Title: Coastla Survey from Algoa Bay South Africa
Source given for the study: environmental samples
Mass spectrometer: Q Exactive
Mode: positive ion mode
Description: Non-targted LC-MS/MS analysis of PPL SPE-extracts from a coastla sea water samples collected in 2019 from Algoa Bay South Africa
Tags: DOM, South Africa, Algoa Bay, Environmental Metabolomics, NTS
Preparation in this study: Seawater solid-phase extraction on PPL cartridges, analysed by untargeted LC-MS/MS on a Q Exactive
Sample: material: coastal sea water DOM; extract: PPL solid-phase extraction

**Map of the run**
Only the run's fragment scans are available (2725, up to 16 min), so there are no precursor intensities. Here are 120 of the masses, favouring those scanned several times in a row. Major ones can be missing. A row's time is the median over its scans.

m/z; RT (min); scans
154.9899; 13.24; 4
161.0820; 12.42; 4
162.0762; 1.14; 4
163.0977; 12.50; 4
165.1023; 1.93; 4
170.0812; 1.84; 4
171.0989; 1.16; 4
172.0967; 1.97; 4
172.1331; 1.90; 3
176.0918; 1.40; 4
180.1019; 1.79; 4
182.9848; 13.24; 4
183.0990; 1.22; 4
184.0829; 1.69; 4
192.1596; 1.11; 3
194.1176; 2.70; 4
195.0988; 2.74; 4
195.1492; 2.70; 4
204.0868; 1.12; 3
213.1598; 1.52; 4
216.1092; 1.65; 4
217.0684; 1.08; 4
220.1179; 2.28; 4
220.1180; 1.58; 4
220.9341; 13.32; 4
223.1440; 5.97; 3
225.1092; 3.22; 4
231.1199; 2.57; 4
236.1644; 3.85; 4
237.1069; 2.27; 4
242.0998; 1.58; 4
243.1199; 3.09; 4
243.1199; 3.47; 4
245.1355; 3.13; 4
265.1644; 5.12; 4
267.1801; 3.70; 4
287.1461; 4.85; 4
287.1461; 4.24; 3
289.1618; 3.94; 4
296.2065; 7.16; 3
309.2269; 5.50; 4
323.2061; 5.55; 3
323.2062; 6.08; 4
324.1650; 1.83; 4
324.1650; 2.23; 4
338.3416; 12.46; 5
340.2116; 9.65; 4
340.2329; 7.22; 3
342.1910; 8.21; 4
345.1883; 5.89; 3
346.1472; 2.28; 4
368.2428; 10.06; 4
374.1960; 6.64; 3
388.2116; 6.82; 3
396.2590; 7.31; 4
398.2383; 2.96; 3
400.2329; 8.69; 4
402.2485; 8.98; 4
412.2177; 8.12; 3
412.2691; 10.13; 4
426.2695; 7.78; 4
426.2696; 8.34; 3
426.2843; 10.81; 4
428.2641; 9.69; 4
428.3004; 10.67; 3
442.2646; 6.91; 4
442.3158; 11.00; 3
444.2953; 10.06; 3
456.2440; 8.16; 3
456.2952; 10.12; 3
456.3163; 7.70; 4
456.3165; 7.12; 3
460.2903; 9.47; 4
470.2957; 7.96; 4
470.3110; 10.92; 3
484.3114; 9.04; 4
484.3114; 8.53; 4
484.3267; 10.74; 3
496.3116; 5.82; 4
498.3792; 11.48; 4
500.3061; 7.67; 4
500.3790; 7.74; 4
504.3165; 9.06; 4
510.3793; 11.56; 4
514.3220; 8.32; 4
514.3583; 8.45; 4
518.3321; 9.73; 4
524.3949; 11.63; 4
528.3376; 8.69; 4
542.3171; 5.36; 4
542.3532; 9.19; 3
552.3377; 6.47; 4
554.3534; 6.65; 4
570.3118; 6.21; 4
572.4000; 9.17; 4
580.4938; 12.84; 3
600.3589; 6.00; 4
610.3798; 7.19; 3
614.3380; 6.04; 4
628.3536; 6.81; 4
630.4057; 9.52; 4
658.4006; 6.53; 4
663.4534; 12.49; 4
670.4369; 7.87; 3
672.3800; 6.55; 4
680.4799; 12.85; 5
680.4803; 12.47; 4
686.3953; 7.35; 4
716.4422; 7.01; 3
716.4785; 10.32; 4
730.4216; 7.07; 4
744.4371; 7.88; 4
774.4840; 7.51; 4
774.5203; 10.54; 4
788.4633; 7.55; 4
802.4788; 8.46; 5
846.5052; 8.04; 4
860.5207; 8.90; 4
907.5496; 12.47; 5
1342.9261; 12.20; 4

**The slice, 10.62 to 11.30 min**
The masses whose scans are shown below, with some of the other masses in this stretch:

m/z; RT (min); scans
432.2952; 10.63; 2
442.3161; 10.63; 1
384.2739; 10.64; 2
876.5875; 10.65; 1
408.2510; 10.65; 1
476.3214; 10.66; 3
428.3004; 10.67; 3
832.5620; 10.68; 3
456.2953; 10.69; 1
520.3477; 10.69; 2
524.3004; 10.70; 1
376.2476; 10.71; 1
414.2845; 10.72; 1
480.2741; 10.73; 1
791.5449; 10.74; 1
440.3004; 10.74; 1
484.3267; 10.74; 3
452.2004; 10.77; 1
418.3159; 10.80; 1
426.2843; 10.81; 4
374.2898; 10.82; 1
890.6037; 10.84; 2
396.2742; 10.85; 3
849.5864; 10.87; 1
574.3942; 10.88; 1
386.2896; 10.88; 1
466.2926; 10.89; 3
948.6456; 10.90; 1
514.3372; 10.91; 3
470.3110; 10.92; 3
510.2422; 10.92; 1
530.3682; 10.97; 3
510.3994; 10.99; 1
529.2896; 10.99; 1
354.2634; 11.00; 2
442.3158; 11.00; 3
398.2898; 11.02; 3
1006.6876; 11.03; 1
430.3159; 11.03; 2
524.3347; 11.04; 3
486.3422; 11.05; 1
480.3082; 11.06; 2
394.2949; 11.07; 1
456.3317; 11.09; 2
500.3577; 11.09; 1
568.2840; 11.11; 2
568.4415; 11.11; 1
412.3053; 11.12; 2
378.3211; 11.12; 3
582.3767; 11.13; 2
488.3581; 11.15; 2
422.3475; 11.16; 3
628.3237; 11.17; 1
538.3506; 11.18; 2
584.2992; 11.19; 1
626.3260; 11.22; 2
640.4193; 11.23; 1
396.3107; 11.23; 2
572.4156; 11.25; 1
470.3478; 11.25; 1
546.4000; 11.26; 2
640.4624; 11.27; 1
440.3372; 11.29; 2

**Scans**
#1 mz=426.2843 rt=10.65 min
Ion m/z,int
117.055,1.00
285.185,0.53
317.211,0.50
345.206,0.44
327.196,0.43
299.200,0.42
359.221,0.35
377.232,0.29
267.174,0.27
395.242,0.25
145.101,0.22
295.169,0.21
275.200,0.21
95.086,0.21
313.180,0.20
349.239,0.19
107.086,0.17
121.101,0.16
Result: Ion C23H40NO6+, likely [M+NH4]+ of C23H36O6; structure open.
Peaks:
- 95.086 C7H11+
- 107.086 C8H11+
- 117.055 C5H9O3+
- 121.101 C9H13+
- 145.101 C11H13+
- 275.200 C18H27O2+
- 295.169 C20H23O2+
- 299.200 C20H27O2+
- 313.180 C20H25O3+
- 317.211 C20H29O3+
- 327.196 C21H27O3+
- 345.206 C21H29O4+
- 359.221 C22H31O4+
- 377.232 C22H33O5+
- 395.242 C22H35O6+ (loss of CH5N)

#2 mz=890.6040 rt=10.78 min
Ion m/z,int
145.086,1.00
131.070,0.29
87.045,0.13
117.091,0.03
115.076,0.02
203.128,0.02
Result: Tentative composition C43H88NO17+.
Peaks:
- 87.045 C4H7O2+
- 131.070 C6H11O3+
- 145.086 C7H13O3+

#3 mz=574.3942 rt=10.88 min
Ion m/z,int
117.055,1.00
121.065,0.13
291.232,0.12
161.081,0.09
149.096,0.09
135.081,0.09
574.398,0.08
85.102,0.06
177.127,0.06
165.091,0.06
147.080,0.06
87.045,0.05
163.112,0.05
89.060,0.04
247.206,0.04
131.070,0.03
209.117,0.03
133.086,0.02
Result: Tentatively CCCCCCCCCc1ccc(OCCOCCOCCOCCOCCOCCOCC(=O)OC)cc1 or a related isomer (C30H52O9, [M+NH4]+). Class: Phenol ethers.
Chance of each structure for C30H52O9 [M+NH4]+:
- CCCCCCCCCc1ccc(OCCOCCOCCOCCOCCOCCOCC(=O)OC)cc1 (0.41)
- CCCCCCCCCc1ccc(OCCOCCOCCOCCOCCOCCOCCC(=O)O)cc1 (0.19)
- something else (0.40)
Peaks:
- 85.102 C6H13+
- 87.045 C4H7O2+
- 89.060 C4H9O2+
- 117.055 C5H9O3+
- 121.065 C8H9O+
- 135.081 C9H11O+
- 147.080 C10H11O+
- 149.096 C10H13O+
- 161.081 C7H13O4+
- 163.112 C11H15O+
- 165.091 C10H13O2+
- 177.127 C12H17O+
- 291.232 C19H31O2+
- 574.398 C30H56NO9+ precursor

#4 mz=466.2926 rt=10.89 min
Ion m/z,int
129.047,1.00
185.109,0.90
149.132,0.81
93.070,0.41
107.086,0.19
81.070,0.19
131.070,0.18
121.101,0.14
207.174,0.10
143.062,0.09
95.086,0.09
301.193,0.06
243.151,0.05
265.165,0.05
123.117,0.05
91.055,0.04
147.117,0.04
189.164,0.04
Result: Tentative composition C24H45KNO5+. This ion alone may not settle the call.
Peaks:
- 81.070 C6H9+
- 91.055 C7H7+
- 93.070 C7H9+
- 95.086 C7H11+
- 107.086 C8H11+
- 121.101 C9H13+
- 123.117 C9H15+
- 131.070 C6H11O3+
- 147.117 C11H15+
- 149.132 C11H17+
- 189.164 C14H21+
- 207.174 C14H23O+
- 243.151 C15H24K+
- 301.193 C18H30KO+

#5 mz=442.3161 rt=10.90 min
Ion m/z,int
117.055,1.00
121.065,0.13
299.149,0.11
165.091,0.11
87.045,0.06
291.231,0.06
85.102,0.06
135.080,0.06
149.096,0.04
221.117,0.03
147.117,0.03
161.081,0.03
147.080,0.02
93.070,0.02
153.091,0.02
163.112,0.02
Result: Ion C24H44NO6+, likely [M+NH4]+ of C24H40O6; structure open. Class: Phenol ethers.
Chance of each structure for C24H40O6 [M+NH4]+:
- CCCCCCCCCc1ccc(OCCOCCOCCOCC(=O)OC)cc1 (0.43)
- CCCCCCC(C)(C)c1ccc(OCCOCCOCCOCC(=O)OC)cc1 (in silico) (0.04)
- something else (0.53)
Peaks:
- 85.102 C6H13+
- 87.045 C4H7O2+
- 117.055 C5H9O3+
- 121.065 C8H9O+
- 135.080 C9H11O+
- 165.091 C10H13O2+
- 291.231 C19H31O2+
- 299.149 C15H23O6+

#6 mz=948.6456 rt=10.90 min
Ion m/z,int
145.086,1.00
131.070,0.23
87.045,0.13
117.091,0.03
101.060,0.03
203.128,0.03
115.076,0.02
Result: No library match. Formula: undetermined. Low-mass fragments fit 145.086 C7H13O3+, 131.070 C6H11O3+.

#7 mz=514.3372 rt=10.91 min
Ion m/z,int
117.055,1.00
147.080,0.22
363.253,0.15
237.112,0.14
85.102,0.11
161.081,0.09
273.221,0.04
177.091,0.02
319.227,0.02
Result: Ion C27H48NO8+, likely [M+NH4]+ of C27H44O8; structure open.
Peaks:
- 85.102 C6H13+
- 117.055 C5H9O3+
- 147.080 C10H11O+
- 161.081 C7H13O4+
- 237.112 C13H17O4+
- 273.221 C19H29O+
- 363.253 C22H35O4+

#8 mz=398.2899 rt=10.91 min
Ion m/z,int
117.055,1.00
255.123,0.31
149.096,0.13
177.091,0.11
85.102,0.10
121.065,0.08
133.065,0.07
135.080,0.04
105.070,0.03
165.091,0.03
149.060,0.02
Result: The ion is C22H40NO5+. Class: Phenol ethers.
Peaks:
- 85.102 C6H13+
- 117.055 C5H9O3+
- 121.065 C8H9O+
- 133.065 C9H9O+
- 135.080 C9H11O+
- 149.096 C10H13O+
- 177.091 C11H13O2+
- 255.123 C13H19O5+

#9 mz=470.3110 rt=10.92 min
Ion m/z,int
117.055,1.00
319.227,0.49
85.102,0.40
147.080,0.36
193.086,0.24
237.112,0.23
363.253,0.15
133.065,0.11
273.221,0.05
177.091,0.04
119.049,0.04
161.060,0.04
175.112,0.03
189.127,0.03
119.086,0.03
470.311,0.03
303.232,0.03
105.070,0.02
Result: Ion C25H44NO7+, likely [M+NH4]+ of C25H40O7; structure open.
Peaks:
- 85.102 C6H13+
- 117.055 C5H9O3+
- 133.065 C9H9O+
- 147.080 C10H11O+
- 177.091 C11H13O2+
- 193.086 C11H13O3+
- 237.112 C13H17O4+
- 273.221 C19H29O+
- 319.227 C20H31O3+
- 363.253 C22H35O4+
- 470.311 C25H44NO7+ precursor

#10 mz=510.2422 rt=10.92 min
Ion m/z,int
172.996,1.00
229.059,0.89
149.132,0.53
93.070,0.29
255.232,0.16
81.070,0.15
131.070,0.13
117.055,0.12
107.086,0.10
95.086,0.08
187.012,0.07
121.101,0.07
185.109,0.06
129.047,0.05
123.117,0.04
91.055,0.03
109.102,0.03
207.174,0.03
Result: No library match. Formula: undetermined. Low-mass fragments fit 149.132 C11H17+, 131.070 C6H11O3+, 121.101 C9H13+, 117.055 C5H9O3+, 107.086 C8H11+, 95.086 C7H11+, 93.070 C7H9+.

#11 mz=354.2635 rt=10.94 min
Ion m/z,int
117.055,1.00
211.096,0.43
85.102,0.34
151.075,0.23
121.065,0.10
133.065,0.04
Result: The ion is C20H36NO4+.
Peaks:
- 85.102 C6H13+
- 117.055 C5H9O3+
- 121.065 C8H9O+
- 151.075 C9H11O2+
- 211.096 C11H15O4+

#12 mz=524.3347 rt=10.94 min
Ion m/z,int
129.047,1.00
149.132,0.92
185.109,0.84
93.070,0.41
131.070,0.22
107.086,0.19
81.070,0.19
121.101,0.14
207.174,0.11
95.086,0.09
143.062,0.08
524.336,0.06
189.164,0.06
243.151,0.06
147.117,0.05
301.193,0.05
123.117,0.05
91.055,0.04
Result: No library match. Formula candidates: C25H51NO8P+ 0.39. Low-mass fragments fit 149.132 C11H17+, 147.117 C11H15+, 131.070 C6H11O3+, 121.101 C9H13+, 107.086 C8H11+, 95.086 C7H11+, 93.070 C7H9+.

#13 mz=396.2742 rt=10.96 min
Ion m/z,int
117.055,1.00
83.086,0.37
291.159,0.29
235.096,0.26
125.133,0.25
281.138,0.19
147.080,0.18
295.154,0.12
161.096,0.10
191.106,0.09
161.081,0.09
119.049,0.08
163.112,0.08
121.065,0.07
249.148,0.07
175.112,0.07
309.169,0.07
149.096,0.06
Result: Ion C22H38NO5+, likely [M+NH4]+ of C22H34O5; structure open.
Peaks:
- 83.086 C6H11+
- 117.055 C5H9O3+
- 119.049 C8H7O+
- 121.065 C8H9O+
- 125.133 C9H17+
- 147.080 C10H11O+
- 149.096 C10H13O+
- 161.081 C7H13O4+
- 161.096 C11H13O+
- 163.112 C11H15O+
- 175.112 C12H15O+
- 191.106 C12H15O2+
- 249.148 C15H21O3+
- 281.138 C15H21O5+
- 295.154 C16H23O5+
- 309.169 C17H25O5+ (loss of C5H13N)

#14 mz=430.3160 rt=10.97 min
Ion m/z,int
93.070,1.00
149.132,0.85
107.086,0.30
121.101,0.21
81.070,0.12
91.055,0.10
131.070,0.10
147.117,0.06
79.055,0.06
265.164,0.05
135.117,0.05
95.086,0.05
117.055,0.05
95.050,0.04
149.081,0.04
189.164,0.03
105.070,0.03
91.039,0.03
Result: Ion C23H44NO6+, likely [M+NH4]+ of C23H40O6; structure open.
Peaks:
- 79.055 C6H7+
- 81.070 C6H9+
- 91.055 C7H7+
- 93.070 C7H9+
- 95.050 C6H7O+
- 95.086 C7H11+
- 107.086 C8H11+
- 117.055 C5H9O3+
- 121.101 C9H13+
- 131.070 C6H11O3+
- 135.117 C10H15+
- 147.117 C11H15+
- 149.132 C11H17+
- 265.164 C12H25O6+

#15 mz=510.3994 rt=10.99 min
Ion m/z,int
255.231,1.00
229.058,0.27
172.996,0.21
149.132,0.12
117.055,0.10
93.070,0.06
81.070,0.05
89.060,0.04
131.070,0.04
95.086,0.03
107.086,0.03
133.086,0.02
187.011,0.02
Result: Ion C26H56NO8+, likely [M+NH4]+ of C26H52O8; structure open. This scan alone may not settle the call.
Chance of each structure for C26H52O8 [M+NH4]+:
- CCCCCCCCCCCCCOCCOCCOCCOCCOCCOCC(=O)OC (0.42)
- something else (0.58)
Peaks:
- 81.070 C6H9+
- 93.070 C7H9+
- 117.055 C5H9O3+
- 149.132 C11H17+
- 255.231 C16H31O2+

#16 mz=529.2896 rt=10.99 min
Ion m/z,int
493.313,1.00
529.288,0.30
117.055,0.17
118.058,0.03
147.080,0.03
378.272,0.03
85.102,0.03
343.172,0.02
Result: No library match. Formula: undetermined. Mass differences fit HCl to 493.313. Low-mass fragments fit 117.055 C5H9O3+.

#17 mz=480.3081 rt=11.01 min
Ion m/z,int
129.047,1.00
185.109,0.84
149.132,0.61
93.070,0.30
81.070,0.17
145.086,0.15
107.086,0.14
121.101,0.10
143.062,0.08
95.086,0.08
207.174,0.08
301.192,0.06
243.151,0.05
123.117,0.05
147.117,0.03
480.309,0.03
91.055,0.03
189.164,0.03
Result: Ion C24H47ClNO6+, likely [M+NH4]+ of C24H43ClO6; structure open.
Peaks:
- 81.070 C6H9+
- 93.070 C7H9+
- 95.086 C7H11+
- 107.086 C8H11+
- 121.101 C9H13+
- 123.117 C9H15+
- 129.047 C7H10Cl+
- 143.062 C8H12Cl+
- 145.086 C7H13O3+
- 149.132 C11H17+
- 185.109 C11H18Cl+
- 207.174 C14H23O+
- 243.151 C14H24ClO+
- 301.192 C17H30ClO2+
- 480.309 C24H47ClNO6+ precursor

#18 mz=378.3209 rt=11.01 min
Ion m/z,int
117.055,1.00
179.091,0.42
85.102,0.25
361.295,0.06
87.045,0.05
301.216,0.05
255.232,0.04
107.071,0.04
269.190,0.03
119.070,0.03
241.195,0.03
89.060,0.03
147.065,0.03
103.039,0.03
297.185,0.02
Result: Tentatively methyl 2-[2-(2-tridecoxyethoxy)ethoxy]acetate, CCCCCCCCCCCCCOCCOCCOCC(=O)OC or a related isomer (C20H40O5, [M+NH4]+).
Peaks:
- 85.102 C6H13+
- 87.045 C4H7O2+
- 117.055 C5H9O3+
- 179.091 C7H15O5+
- 361.295 C20H41O5+ (loss of NH3)

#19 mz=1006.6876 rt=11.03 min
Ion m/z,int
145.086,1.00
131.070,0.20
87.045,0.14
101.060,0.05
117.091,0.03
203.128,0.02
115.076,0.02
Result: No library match. Formula: undetermined. Low-mass fragments fit 145.086 C7H13O3+, 131.070 C6H11O3+, 87.045 C4H7O2+.

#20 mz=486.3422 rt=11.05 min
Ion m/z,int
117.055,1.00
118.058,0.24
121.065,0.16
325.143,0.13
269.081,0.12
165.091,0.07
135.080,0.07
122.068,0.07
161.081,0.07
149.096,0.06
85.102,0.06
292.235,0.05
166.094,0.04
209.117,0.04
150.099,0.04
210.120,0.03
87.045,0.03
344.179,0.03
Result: Tentatively CCCCCCCCCc1ccc(OCCOCCOCCOCCOCC(=O)OC)cc1 or a related isomer (C26H44O7, [M+NH4]+).
Peaks:
- 85.102 C6H13+
- 117.055 C5H9O3+
- 121.065 C8H9O+
- 135.080 C9H11O+
- 149.096 C10H13O+
- 161.081 C7H13O4+
- 165.091 C10H13O2+
- 209.117 C12H17O3+

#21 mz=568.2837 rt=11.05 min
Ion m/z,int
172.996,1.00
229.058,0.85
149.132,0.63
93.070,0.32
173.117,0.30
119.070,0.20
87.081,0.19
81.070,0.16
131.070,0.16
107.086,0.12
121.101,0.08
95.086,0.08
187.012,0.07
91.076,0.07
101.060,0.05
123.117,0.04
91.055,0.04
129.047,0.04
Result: Tentative composition C26H51BrNO7+.
Peaks:
- 81.070 C6H9+
- 87.081 C5H11O+
- 91.076 C4H11O2+
- 93.070 C7H9+
- 95.086 C7H11+
- 101.060 C5H9O2+
- 107.086 C8H11+
- 119.070 C5H11O3+
- 121.101 C9H13+
- 123.117 C9H15+
- 131.070 C6H11O3+
- 149.132 C11H17+
- 172.996 C7H10Br+
- 173.117 C9H17O3+
- 187.012 C8H12Br+
- 229.058 C11H18Br+

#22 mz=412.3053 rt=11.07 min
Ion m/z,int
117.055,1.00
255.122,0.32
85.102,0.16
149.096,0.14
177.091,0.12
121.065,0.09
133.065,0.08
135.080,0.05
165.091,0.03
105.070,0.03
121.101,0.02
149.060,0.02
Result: The ion is C23H42NO5+.
Peaks:
- 85.102 C6H13+
- 117.055 C5H9O3+
- 121.065 C8H9O+
- 133.065 C9H9O+
- 135.080 C9H11O+
- 149.096 C10H13O+
- 177.091 C11H13O2+
- 255.122 C13H19O5+

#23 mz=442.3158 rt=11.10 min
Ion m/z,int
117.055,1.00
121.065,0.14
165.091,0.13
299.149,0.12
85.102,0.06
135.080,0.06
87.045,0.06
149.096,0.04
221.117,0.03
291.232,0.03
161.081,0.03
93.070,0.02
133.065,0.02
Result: Ion C24H44NO6+, likely [M+NH4]+ of C24H40O6; structure open. Class: Phenol ethers.
Chance of each structure for C24H40O6 [M+NH4]+:
- CCCCCCCCCc1ccc(OCCOCCOCCOCC(=O)OC)cc1 (0.43)
- CCCCCCC(C)(C)c1ccc(OCCOCCOCCOCC(=O)OC)cc1 (in silico) (0.04)
- something else (0.53)
Peaks:
- 85.102 C6H13+
- 87.045 C4H7O2+
- 117.055 C5H9O3+
- 121.065 C8H9O+
- 135.080 C9H11O+
- 165.091 C10H13O2+
- 299.149 C15H23O6+

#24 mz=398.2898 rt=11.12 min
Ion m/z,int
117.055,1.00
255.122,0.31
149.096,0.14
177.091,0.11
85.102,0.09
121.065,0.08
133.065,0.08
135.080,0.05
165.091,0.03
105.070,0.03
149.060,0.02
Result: The ion is C22H40NO5+.
Peaks:
- 85.102 C6H13+
- 117.055 C5H9O3+
- 121.065 C8H9O+
- 133.065 C9H9O+
- 135.080 C9H11O+
- 149.096 C10H13O+
- 177.091 C11H13O2+
- 255.122 C13H19O5+

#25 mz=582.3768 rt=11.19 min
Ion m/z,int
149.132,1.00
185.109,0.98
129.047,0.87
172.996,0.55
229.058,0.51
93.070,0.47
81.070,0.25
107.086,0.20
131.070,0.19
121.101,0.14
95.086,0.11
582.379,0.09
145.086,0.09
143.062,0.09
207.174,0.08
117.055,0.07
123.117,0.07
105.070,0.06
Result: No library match. Formula candidates: C28H57NO9P+ 0.38. Low-mass fragments fit 149.132 C11H17+, 145.086 C7H13O3+, 131.070 C6H11O3+, 123.117 C9H15+, 121.101 C9H13+, 117.055 C5H9O3+, 107.086 C8H11+, 105.070 C8H9+, 95.086 C7H11+, 93.070 C7H9+.

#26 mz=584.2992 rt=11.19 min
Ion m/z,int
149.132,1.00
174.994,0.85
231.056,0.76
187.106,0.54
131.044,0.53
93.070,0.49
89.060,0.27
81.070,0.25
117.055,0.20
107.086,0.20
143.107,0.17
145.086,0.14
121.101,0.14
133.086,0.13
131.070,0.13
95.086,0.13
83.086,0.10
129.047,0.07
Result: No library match. Formula: undetermined. Low-mass fragments fit 149.132 C11H17+, 145.086 C7H13O3+, 143.107 C8H15O2+, 133.086 C6H13O3+, 131.070 C6H11O3+, 121.101 C9H13+, 117.055 C5H9O3+, 107.086 C8H11+, 95.086 C7H11+, 93.070 C7H9+, 89.060 C4H9O2+, 83.086 C6H11+. Possible markers: 89.060 (polyethylene glycol unit).

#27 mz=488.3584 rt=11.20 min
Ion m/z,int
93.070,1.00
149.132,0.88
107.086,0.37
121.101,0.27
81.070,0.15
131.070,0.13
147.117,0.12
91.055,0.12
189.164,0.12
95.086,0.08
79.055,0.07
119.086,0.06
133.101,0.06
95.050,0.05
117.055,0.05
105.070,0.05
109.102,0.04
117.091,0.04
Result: Tentative composition C26H50NO7+.
Peaks:
- 79.055 C6H7+
- 81.070 C6H9+
- 91.055 C7H7+
- 93.070 C7H9+
- 95.050 C6H7O+
- 95.086 C7H11+
- 105.070 C8H9+
- 107.086 C8H11+
- 109.102 C8H13+
- 117.055 C5H9O3+
- 119.086 C9H11+
- 121.101 C9H13+
- 131.070 C6H11O3+
- 133.101 C10H13+
- 147.117 C11H15+
- 149.132 C11H17+
- 189.164 C14H21+

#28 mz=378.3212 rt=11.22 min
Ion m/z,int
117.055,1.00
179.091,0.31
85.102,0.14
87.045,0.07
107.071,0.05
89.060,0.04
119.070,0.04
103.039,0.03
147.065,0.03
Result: Tentatively methyl 2-[2-(2-tridecoxyethoxy)ethoxy]acetate, CCCCCCCCCCCCCOCCOCCOCC(=O)OC or a related isomer (C20H40O5, [M+NH4]+).
Peaks:
- 85.102 C6H13+
- 87.045 C4H7O2+
- 107.071 C4H11O3+
- 117.055 C5H9O3+
- 179.091 C7H15O5+

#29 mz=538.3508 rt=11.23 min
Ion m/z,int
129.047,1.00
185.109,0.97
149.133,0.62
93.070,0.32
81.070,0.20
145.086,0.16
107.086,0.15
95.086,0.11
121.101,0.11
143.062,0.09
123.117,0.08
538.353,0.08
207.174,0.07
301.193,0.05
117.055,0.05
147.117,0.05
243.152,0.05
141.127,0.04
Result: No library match. Formula candidates: C26H53NO8P+ 0.18. Low-mass fragments fit 149.133 C11H17+, 145.086 C7H13O3+, 123.117 C9H15+, 121.101 C9H13+, 107.086 C8H11+, 95.086 C7H11+, 93.070 C7H9+.

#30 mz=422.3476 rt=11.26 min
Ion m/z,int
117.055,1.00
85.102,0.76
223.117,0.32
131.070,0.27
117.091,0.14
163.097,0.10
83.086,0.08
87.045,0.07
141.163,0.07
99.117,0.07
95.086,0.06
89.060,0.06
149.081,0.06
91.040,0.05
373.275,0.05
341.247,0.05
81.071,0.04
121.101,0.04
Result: Ion C22H48NO6+, likely [M+NH4]+ of C22H44O6; structure open.
Chance of each structure for C22H44O6 [M+NH4]+:
- methyl 2-[2-[2-(2-tridecoxyethoxy)ethoxy]ethoxy]acetate, CCCCCCCCCCCCCOCCOCCOCCOCC(=O)OC (0.28)
- something else (0.72)
Peaks:
- 83.086 C6H11+
- 85.102 C6H13+
- 87.045 C4H7O2+
- 91.040 C3H7O3+
- 95.086 C7H11+
- 99.117 C7H15+
- 117.055 C5H9O3+
- 117.091 C6H13O2+
- 131.070 C6H11O3+
- 141.163 C10H21+
- 149.081 C6H13O4+
- 163.097 C7H15O4+
- 223.117 C9H19O6+

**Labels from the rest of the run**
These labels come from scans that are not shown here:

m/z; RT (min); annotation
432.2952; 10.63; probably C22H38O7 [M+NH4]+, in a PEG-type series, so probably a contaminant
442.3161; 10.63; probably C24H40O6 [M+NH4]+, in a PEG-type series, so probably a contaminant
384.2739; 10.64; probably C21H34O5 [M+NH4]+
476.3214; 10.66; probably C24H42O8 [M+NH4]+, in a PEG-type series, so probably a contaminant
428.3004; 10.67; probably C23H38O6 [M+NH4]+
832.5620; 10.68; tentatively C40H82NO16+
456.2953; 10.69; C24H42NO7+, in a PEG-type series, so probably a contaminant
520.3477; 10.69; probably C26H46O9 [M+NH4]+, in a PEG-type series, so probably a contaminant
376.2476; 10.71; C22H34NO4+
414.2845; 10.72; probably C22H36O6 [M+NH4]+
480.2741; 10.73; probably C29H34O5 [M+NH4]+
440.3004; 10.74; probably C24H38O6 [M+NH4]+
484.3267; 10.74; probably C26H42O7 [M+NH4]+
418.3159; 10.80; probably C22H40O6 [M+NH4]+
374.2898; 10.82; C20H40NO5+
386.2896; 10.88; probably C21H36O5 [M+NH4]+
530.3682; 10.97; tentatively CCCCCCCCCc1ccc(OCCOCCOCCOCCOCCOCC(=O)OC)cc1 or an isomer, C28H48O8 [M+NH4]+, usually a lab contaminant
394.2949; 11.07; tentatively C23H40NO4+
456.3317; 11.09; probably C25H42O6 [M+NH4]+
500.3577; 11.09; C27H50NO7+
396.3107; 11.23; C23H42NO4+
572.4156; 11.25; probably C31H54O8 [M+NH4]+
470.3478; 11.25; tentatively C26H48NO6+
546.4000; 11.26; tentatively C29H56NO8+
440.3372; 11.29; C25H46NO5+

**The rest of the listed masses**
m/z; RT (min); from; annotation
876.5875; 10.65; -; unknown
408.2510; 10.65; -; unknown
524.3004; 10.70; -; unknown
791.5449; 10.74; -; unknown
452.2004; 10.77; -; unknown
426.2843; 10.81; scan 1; probably C23H36O6 [M+NH4]+
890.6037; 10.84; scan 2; tentatively C43H88NO17+
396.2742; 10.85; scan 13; probably C22H34O5 [M+NH4]+
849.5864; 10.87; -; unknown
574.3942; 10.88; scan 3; tentatively CCCCCCCCCc1ccc(OCCOCCOCCOCCOCCOCCOCC(=O)OC)cc1 or an isomer, C30H52O9 [M+NH4]+, usually a lab contaminant
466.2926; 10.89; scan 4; tentatively C24H45KNO5+
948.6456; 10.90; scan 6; unknown
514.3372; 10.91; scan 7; probably C27H44O8 [M+NH4]+
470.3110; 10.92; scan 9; probably C25H40O7 [M+NH4]+
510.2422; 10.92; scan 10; unknown
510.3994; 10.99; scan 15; probably C26H52O8 [M+NH4]+
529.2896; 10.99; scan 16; unknown
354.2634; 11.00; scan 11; C20H36NO4+, in a PEG-type series, so probably a contaminant
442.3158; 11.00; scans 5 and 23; probably C24H40O6 [M+NH4]+, in a PEG-type series, so probably a contaminant
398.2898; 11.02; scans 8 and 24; C22H40NO5+, in a PEG-type series, so probably a contaminant
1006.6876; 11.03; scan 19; unknown
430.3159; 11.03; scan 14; probably C23H40O6 [M+NH4]+
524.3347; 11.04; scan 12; unknown
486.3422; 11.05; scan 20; tentatively CCCCCCCCCc1ccc(OCCOCCOCCOCCOCC(=O)OC)cc1 or an isomer, C26H44O7 [M+NH4]+, usually a lab contaminant
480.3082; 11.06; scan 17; probably C24H43ClO6 [M+NH4]+
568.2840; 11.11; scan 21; tentatively C26H51BrNO7+
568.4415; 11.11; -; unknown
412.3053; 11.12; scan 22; C23H42NO5+
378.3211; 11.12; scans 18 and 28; tentatively methyl 2-[2-(2-tridecoxyethoxy)ethoxy]acetate or an isomer, C20H40O5 [M+NH4]+, usually a lab contaminant
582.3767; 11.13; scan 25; unknown
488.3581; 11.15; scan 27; tentatively C26H50NO7+
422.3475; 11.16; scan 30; probably C22H44O6 [M+NH4]+
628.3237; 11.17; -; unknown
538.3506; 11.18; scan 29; unknown
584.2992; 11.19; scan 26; unknown
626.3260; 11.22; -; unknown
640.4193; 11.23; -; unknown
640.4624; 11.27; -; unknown